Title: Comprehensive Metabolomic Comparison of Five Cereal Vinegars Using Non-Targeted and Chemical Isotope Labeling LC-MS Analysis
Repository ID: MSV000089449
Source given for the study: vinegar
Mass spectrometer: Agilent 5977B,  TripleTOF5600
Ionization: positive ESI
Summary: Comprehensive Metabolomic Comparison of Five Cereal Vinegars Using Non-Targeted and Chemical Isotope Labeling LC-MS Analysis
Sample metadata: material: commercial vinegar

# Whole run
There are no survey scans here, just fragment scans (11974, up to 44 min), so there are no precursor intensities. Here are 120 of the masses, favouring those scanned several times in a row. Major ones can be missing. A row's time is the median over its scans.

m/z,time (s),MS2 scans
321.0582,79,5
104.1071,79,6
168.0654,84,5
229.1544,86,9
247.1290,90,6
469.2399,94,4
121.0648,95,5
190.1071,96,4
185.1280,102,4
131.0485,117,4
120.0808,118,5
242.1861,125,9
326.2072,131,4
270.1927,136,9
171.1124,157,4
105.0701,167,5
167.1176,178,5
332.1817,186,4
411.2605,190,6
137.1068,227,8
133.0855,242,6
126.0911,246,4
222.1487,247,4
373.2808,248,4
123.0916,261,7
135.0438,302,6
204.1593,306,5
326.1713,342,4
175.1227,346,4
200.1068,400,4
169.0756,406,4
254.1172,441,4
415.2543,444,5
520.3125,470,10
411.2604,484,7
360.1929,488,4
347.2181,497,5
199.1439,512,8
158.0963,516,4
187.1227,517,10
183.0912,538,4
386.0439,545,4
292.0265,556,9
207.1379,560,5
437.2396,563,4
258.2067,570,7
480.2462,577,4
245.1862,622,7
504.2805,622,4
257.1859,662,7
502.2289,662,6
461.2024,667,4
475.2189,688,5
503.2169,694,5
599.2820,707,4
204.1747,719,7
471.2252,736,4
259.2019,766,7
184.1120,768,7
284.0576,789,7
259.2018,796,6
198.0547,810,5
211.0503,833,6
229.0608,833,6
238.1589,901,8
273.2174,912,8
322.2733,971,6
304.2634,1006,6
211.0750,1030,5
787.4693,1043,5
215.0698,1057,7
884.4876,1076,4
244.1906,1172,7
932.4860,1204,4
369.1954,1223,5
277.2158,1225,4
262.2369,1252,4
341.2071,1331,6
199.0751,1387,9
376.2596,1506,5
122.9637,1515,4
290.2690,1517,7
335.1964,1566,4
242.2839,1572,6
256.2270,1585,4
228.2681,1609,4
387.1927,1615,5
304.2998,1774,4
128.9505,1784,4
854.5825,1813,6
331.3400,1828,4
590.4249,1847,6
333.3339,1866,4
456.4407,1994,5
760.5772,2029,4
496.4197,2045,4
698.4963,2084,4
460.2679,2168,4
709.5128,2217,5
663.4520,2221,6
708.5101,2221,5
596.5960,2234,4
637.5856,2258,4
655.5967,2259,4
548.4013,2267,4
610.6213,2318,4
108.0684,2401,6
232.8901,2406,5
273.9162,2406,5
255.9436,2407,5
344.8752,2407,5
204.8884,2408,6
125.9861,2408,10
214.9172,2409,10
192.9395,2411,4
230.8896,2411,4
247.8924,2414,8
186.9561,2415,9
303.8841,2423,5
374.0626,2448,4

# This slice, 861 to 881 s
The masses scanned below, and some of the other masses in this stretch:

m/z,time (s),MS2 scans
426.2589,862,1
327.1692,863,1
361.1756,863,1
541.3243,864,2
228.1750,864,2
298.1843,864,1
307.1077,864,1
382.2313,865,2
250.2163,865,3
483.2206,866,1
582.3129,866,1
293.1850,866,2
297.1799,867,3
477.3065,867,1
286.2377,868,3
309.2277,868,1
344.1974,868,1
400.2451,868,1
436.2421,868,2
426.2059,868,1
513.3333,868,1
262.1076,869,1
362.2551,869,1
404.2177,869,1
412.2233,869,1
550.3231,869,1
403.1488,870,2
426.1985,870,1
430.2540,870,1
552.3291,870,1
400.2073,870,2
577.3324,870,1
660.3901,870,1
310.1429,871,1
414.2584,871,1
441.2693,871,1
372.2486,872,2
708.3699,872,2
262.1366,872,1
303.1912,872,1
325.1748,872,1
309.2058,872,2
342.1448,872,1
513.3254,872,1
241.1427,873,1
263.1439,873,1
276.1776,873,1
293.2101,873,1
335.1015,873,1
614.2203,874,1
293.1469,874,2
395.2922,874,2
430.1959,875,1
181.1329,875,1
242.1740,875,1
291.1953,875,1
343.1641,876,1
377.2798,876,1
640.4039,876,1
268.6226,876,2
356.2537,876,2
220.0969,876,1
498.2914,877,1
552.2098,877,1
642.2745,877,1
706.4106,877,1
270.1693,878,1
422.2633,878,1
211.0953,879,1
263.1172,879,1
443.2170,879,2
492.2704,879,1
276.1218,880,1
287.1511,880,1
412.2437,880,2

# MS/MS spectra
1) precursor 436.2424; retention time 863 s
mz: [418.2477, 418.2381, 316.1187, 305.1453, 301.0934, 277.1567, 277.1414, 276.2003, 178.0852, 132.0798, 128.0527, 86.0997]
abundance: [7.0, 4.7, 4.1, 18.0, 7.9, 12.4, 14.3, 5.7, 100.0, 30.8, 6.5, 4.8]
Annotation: Composition C22H34N3O6+; not identified further. This ion alone may not settle the call.

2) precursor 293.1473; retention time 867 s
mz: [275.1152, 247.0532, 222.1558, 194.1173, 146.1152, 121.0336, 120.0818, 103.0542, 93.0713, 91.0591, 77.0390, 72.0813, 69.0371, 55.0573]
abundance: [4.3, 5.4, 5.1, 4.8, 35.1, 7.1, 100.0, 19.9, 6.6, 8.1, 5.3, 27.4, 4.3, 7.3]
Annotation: Fragments with one fitting formula: 120.0818 C8H10N+, 77.0390 C6H5+, 72.0813 C4H10N+.

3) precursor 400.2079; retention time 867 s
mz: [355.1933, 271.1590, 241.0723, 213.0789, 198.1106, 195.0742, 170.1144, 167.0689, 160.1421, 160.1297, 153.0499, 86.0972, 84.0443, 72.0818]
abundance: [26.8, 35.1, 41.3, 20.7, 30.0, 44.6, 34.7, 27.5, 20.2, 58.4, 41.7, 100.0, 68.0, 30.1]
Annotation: Fragments with one fitting formula: 86.0972 C5H12N+, 84.0443 C4H6NO+, 72.0818 C4H10N+.

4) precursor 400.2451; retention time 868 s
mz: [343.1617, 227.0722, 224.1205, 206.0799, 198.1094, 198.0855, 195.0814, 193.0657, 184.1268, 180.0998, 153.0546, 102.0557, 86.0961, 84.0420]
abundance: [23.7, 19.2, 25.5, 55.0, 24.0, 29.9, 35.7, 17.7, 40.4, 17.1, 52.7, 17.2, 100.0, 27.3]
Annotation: Fragments with one fitting formula: 102.0557 C4H8NO2+, 86.0961 C5H12N+.

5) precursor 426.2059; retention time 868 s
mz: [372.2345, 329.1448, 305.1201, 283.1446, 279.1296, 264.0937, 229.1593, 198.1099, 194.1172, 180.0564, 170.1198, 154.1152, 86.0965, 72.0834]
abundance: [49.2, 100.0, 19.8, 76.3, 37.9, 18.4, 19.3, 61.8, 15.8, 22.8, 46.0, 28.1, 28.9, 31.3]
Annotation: Fragments with one fitting formula: 86.0965 C5H12N+.

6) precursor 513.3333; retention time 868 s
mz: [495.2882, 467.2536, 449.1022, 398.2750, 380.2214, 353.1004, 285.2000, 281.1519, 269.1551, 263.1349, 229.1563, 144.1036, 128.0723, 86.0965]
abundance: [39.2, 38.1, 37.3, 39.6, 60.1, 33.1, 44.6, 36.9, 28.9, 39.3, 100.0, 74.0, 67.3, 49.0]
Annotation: Fragments with one fitting formula: 86.0965 C5H12N+.

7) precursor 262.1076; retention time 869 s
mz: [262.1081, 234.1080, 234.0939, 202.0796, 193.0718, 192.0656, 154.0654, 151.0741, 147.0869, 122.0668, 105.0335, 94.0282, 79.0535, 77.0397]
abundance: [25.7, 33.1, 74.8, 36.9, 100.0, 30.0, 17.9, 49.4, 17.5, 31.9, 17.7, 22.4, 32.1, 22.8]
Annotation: Tentative composition C14H16NO4+.

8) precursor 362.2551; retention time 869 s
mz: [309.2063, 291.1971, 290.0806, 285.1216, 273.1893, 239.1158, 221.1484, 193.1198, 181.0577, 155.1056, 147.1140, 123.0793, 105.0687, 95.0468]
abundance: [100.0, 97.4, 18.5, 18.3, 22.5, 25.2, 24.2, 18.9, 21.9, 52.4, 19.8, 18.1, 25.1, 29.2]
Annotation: No confident match or formula.

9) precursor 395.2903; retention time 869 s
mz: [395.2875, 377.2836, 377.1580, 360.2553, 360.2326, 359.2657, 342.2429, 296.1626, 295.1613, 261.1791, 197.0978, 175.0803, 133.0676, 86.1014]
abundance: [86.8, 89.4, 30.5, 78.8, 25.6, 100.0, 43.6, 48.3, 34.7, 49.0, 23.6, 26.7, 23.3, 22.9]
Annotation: Mass differences fit H2O + NH3 to 360.2553.

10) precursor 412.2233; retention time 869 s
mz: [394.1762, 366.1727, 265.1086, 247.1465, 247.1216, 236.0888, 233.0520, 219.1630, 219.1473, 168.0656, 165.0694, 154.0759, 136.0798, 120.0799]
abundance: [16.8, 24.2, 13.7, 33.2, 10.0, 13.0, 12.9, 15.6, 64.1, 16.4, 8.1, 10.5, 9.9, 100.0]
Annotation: Tentative composition C23H30N3O4+. Confidence 0.57.
Assigned peaks:
366.1727 C22H24NO4+ (loss of CH6N2)
265.1086 C17H15NO2+•
247.1216 C17H15N2+ (loss of C6H15NO4)
219.1630 C14H21NO+•
168.0656 C8H10NO3+
165.0694 C13H9+
120.0799 C8H10N+
Candidates for C23H29N3O4 [M+H]+, with the chance of each:
Phe-Val-Phe, CC(C)C(NC(=O)C(N)Cc1ccccc1)C(=O)NC(Cc1ccccc1)C(=O)O (0.32)
Val-Phe-Phe, CC(C)C(N)C(=O)NC(Cc1ccccc1)C(=O)NC(Cc1ccccc1)C(=O)O (0.05)
not listed (0.63)

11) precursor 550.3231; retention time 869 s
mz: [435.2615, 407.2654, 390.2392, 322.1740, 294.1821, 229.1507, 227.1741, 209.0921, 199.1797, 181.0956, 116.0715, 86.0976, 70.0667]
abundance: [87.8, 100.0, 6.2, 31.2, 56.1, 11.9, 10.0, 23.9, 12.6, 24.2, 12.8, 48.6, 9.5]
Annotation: Likely formula C27H43N5O7 ([M+H]+, ion C27H44N5O7+). Confidence 0.93. Class: Polypeptides.
Assigned peaks:
435.2615 C22H35N4O5+ (loss of C5H9NO2)
407.2654 C21H35N4O4+ (loss of C6H9NO3)
390.2392 C21H32N3O4+ (loss of C6H12N2O3)
294.1821 C15H24N3O3+
209.0921 C10H13N2O3+
116.0715 C5H10NO2+
86.0976 C5H12N+
Candidates for C27H43N5O7 [M+H]+, with the chance of each:
CCC(C)C(NC(=O)C1CCCN1C(=O)C1CCC(=O)N1)C(=O)NC(C(=O)N1CCCC1C(=O)O)C(C)CC (in silico) (0.11)
not listed (0.89)

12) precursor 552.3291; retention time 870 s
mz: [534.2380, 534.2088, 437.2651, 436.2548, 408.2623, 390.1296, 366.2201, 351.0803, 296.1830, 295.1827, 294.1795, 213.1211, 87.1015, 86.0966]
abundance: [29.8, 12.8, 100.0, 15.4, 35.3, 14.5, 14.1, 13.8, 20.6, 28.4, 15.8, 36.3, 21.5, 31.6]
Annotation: Likely formula C27H43N5O7 ([M+H]+, ion C27H44N5O7+). The selected precursor is its M+2 isotope peak. Confidence 0.72.

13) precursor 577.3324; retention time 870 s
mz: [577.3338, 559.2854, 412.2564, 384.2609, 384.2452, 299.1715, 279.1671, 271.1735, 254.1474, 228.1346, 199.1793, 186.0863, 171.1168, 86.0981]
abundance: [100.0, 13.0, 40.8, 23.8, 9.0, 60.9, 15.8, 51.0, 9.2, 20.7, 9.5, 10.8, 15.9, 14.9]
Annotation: Tentative composition C28H45N6O7+. Confidence 0.80.
Assigned peaks:
577.3338 precursor
412.2564 C19H34N5O5+ (loss of C9H11NO2)
384.2609 C18H34N5O4+ (loss of C10H11NO3)
299.1715 C13H23N4O4+
279.1671 C10H23N4O5+
271.1735 C7H23N6O5+
254.1474 C7H20N5O5+
228.1346 C10H18N3O3+
171.1168 C13H15+
Candidates for C28H44N6O7 [M+H]+, with the chance of each:
CCC(C)C(NC(=O)C(N)CCC(N)=O)C(=O)NCC(=O)NC(CC(C)C)C(=O)NC(Cc1ccccc1)C(=O)O (0.07)
CCC(C)C(NC(=O)C(C)NC(=O)C(CC(C)C)NC(=O)C(N)CC(N)=O)C(=O)NC(Cc1ccccc1)C(=O)O (in silico) (0.05)
CCC(C)C(N)C(=O)NC(C)C(=O)NC(CC(N)=O)C(=O)NC(CC(C)C)C(=O)NC(Cc1ccccc1)C(=O)O (in silico) (0.04)
not listed (0.84)

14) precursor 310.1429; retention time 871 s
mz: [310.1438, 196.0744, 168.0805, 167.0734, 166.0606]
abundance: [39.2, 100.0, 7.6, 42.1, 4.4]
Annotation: Formula candidates: C11H24N3O5S+, score 0.12.

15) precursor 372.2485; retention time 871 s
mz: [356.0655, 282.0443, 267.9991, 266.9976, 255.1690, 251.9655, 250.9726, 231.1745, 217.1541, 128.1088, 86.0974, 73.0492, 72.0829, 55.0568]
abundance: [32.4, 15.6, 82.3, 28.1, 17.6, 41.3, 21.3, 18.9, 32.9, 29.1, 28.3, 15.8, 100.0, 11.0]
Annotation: Likely formula C18H33N3O5 ([M+H]+, ion C18H34N3O5+). Some main peaks are unassigned, so the spectrum may be mixed.

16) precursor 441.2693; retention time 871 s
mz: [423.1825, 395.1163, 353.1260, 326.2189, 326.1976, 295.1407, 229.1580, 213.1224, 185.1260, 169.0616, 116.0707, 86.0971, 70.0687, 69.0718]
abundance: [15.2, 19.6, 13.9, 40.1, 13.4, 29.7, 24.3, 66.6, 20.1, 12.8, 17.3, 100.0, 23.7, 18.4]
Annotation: Fragments with one fitting formula: 116.0707 C5H10NO2+, 86.0971 C5H12N+.

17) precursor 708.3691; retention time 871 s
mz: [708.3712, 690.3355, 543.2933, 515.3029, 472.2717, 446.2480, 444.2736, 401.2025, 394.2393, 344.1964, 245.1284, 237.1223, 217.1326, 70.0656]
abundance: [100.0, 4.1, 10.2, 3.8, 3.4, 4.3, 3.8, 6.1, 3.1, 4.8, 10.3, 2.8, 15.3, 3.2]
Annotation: Fragments with one fitting formula: 70.0656 C4H8N+.

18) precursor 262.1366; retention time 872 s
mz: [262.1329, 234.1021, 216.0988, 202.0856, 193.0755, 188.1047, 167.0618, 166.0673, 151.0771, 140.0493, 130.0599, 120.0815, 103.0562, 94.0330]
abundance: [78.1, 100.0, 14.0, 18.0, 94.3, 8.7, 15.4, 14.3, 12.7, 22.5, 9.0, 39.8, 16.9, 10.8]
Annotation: Fragments with one fitting formula: 120.0815 C8H10N+.

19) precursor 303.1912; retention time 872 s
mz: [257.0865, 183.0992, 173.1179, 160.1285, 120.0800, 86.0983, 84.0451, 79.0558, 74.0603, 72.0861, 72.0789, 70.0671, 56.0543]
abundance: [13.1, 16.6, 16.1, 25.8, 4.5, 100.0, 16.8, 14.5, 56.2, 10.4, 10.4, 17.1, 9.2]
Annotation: Tentative composition C14H27N2O5+. Some main peaks are unassigned, so the spectrum may be mixed.

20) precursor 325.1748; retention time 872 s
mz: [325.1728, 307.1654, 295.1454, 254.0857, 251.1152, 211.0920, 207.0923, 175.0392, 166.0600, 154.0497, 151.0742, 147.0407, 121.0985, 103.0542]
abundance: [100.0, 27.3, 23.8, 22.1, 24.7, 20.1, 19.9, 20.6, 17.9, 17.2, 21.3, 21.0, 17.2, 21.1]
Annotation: Mass differences fit H2O to 307.1654. Fragments with one fitting formula: 103.0542 C8H7+.

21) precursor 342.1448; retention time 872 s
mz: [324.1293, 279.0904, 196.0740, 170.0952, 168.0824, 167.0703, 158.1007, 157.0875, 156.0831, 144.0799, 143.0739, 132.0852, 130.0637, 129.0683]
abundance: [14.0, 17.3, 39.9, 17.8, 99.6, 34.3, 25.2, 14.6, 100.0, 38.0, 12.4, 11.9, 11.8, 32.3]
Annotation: Unassigned.

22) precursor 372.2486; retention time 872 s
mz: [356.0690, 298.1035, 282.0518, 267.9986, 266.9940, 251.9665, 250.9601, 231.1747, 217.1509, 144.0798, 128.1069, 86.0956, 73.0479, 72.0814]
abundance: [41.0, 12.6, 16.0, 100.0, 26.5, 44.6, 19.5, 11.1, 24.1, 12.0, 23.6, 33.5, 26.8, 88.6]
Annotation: Likely formula C18H33N3O5 ([M+H]+, ion C18H34N3O5+). Some main peaks are unassigned, so the spectrum may be mixed.

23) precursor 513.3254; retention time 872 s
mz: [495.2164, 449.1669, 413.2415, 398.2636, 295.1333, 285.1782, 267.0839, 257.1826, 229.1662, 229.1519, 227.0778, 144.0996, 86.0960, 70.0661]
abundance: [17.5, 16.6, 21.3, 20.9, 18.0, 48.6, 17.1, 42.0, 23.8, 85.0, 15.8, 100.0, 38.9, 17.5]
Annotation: Fragments with one fitting formula: 86.0960 C5H12N+, 70.0661 C4H8N+.

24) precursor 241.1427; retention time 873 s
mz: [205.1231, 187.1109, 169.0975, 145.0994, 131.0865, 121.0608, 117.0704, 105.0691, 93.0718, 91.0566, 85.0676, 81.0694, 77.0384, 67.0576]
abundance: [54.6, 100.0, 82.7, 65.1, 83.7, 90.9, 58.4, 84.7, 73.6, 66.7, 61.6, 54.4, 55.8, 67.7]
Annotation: Composition C13H21O4+; not identified further. Some main peaks are unassigned, so the spectrum may be mixed.

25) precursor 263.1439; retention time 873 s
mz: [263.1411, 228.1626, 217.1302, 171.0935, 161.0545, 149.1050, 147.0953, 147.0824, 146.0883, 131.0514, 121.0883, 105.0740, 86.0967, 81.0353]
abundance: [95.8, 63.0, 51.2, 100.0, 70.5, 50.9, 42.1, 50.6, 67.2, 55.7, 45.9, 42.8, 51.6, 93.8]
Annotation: Fragments with one fitting formula: 86.0967 C5H12N+.

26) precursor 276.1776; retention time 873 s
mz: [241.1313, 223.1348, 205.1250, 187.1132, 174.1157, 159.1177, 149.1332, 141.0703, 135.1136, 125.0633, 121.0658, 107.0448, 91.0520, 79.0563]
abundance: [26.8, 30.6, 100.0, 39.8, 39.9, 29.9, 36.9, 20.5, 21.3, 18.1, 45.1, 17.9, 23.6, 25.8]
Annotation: Fragments with one fitting formula: 159.1177 C12H15+, 149.1332 C11H17+.

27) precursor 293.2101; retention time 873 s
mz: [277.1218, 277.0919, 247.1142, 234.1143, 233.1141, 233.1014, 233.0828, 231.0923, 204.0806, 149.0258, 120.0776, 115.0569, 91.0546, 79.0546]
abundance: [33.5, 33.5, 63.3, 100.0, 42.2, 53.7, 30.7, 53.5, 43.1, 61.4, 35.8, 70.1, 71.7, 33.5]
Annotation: Fragments with one fitting formula: 91.0546 C7H7+, 79.0546 C6H7+.

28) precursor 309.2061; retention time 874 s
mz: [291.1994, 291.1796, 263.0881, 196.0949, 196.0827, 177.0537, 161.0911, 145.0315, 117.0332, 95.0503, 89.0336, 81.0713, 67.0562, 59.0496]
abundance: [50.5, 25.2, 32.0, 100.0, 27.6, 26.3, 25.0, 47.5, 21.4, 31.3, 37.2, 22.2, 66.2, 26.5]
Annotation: Tentative composition C18H29O4+. Some main peaks are unassigned, so the spectrum may be mixed.

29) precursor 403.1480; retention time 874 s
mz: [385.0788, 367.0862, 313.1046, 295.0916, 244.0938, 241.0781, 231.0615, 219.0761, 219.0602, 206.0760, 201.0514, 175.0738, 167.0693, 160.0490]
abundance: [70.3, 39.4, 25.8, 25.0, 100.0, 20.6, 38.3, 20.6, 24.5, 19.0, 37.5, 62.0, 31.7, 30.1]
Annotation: Unassigned.

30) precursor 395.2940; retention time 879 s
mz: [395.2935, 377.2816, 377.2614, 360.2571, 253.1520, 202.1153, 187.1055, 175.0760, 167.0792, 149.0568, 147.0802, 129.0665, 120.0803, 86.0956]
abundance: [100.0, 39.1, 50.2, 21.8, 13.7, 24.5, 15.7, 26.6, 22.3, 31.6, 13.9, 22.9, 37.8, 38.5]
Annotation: Mass differences fit H2O + NH3 to 360.2571. Fragments with one fitting formula: 120.0803 C8H10N+, 86.0956 C5H12N+.

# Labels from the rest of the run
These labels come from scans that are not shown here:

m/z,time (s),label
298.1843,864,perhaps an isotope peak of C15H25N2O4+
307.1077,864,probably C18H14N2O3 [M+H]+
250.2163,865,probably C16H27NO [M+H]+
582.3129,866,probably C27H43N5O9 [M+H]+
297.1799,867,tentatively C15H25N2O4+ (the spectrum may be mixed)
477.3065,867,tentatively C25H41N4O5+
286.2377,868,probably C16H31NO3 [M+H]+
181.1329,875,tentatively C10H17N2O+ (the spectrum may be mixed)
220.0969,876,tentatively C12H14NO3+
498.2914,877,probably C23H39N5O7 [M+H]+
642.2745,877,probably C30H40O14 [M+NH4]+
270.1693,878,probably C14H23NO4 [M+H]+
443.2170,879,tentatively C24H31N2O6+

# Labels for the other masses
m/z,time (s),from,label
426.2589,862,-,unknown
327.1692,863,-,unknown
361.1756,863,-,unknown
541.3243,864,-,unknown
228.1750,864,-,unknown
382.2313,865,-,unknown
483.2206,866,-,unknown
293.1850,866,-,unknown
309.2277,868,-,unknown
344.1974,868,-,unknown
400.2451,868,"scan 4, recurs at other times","unknown (perhaps background, or a peak's tail)"
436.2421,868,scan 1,probably C22H34N3O6+
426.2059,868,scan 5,unknown
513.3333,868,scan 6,unknown
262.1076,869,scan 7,tentatively C14H16NO4+
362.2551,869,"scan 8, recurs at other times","unknown (perhaps background, or a peak's tail)"
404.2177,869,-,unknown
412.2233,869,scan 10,tentatively C23H30N3O4+
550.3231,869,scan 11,probably C27H43N5O7 [M+H]+
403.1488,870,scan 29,unknown
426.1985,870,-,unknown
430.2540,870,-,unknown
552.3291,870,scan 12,perhaps an isotope peak of C27H44N5O7+
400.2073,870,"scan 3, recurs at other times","unknown (perhaps background, or a peak's tail)"
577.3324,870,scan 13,tentatively C28H45N6O7+
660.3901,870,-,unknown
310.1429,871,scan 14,unknown
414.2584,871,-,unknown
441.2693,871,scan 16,unknown
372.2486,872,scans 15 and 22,probably C18H33N3O5 [M+H]+ (the spectrum may be mixed)
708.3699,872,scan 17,unknown
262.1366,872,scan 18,unknown
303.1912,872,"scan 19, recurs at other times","tentatively C14H27N2O5+ (the spectrum may be mixed) (perhaps background, or a peak's tail)"
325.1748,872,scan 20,unknown
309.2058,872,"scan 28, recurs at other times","tentatively C18H29O4+ (the spectrum may be mixed) (perhaps background, or a peak's tail)"
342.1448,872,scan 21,unknown
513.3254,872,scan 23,unknown
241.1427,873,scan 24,probably C13H21O4+ (the spectrum may be mixed)
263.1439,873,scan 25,unknown
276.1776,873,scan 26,unknown
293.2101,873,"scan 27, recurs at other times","unknown (perhaps background, or a peak's tail)"
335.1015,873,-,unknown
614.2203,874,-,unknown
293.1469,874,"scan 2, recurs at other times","unknown (perhaps background, or a peak's tail)"
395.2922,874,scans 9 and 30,unknown
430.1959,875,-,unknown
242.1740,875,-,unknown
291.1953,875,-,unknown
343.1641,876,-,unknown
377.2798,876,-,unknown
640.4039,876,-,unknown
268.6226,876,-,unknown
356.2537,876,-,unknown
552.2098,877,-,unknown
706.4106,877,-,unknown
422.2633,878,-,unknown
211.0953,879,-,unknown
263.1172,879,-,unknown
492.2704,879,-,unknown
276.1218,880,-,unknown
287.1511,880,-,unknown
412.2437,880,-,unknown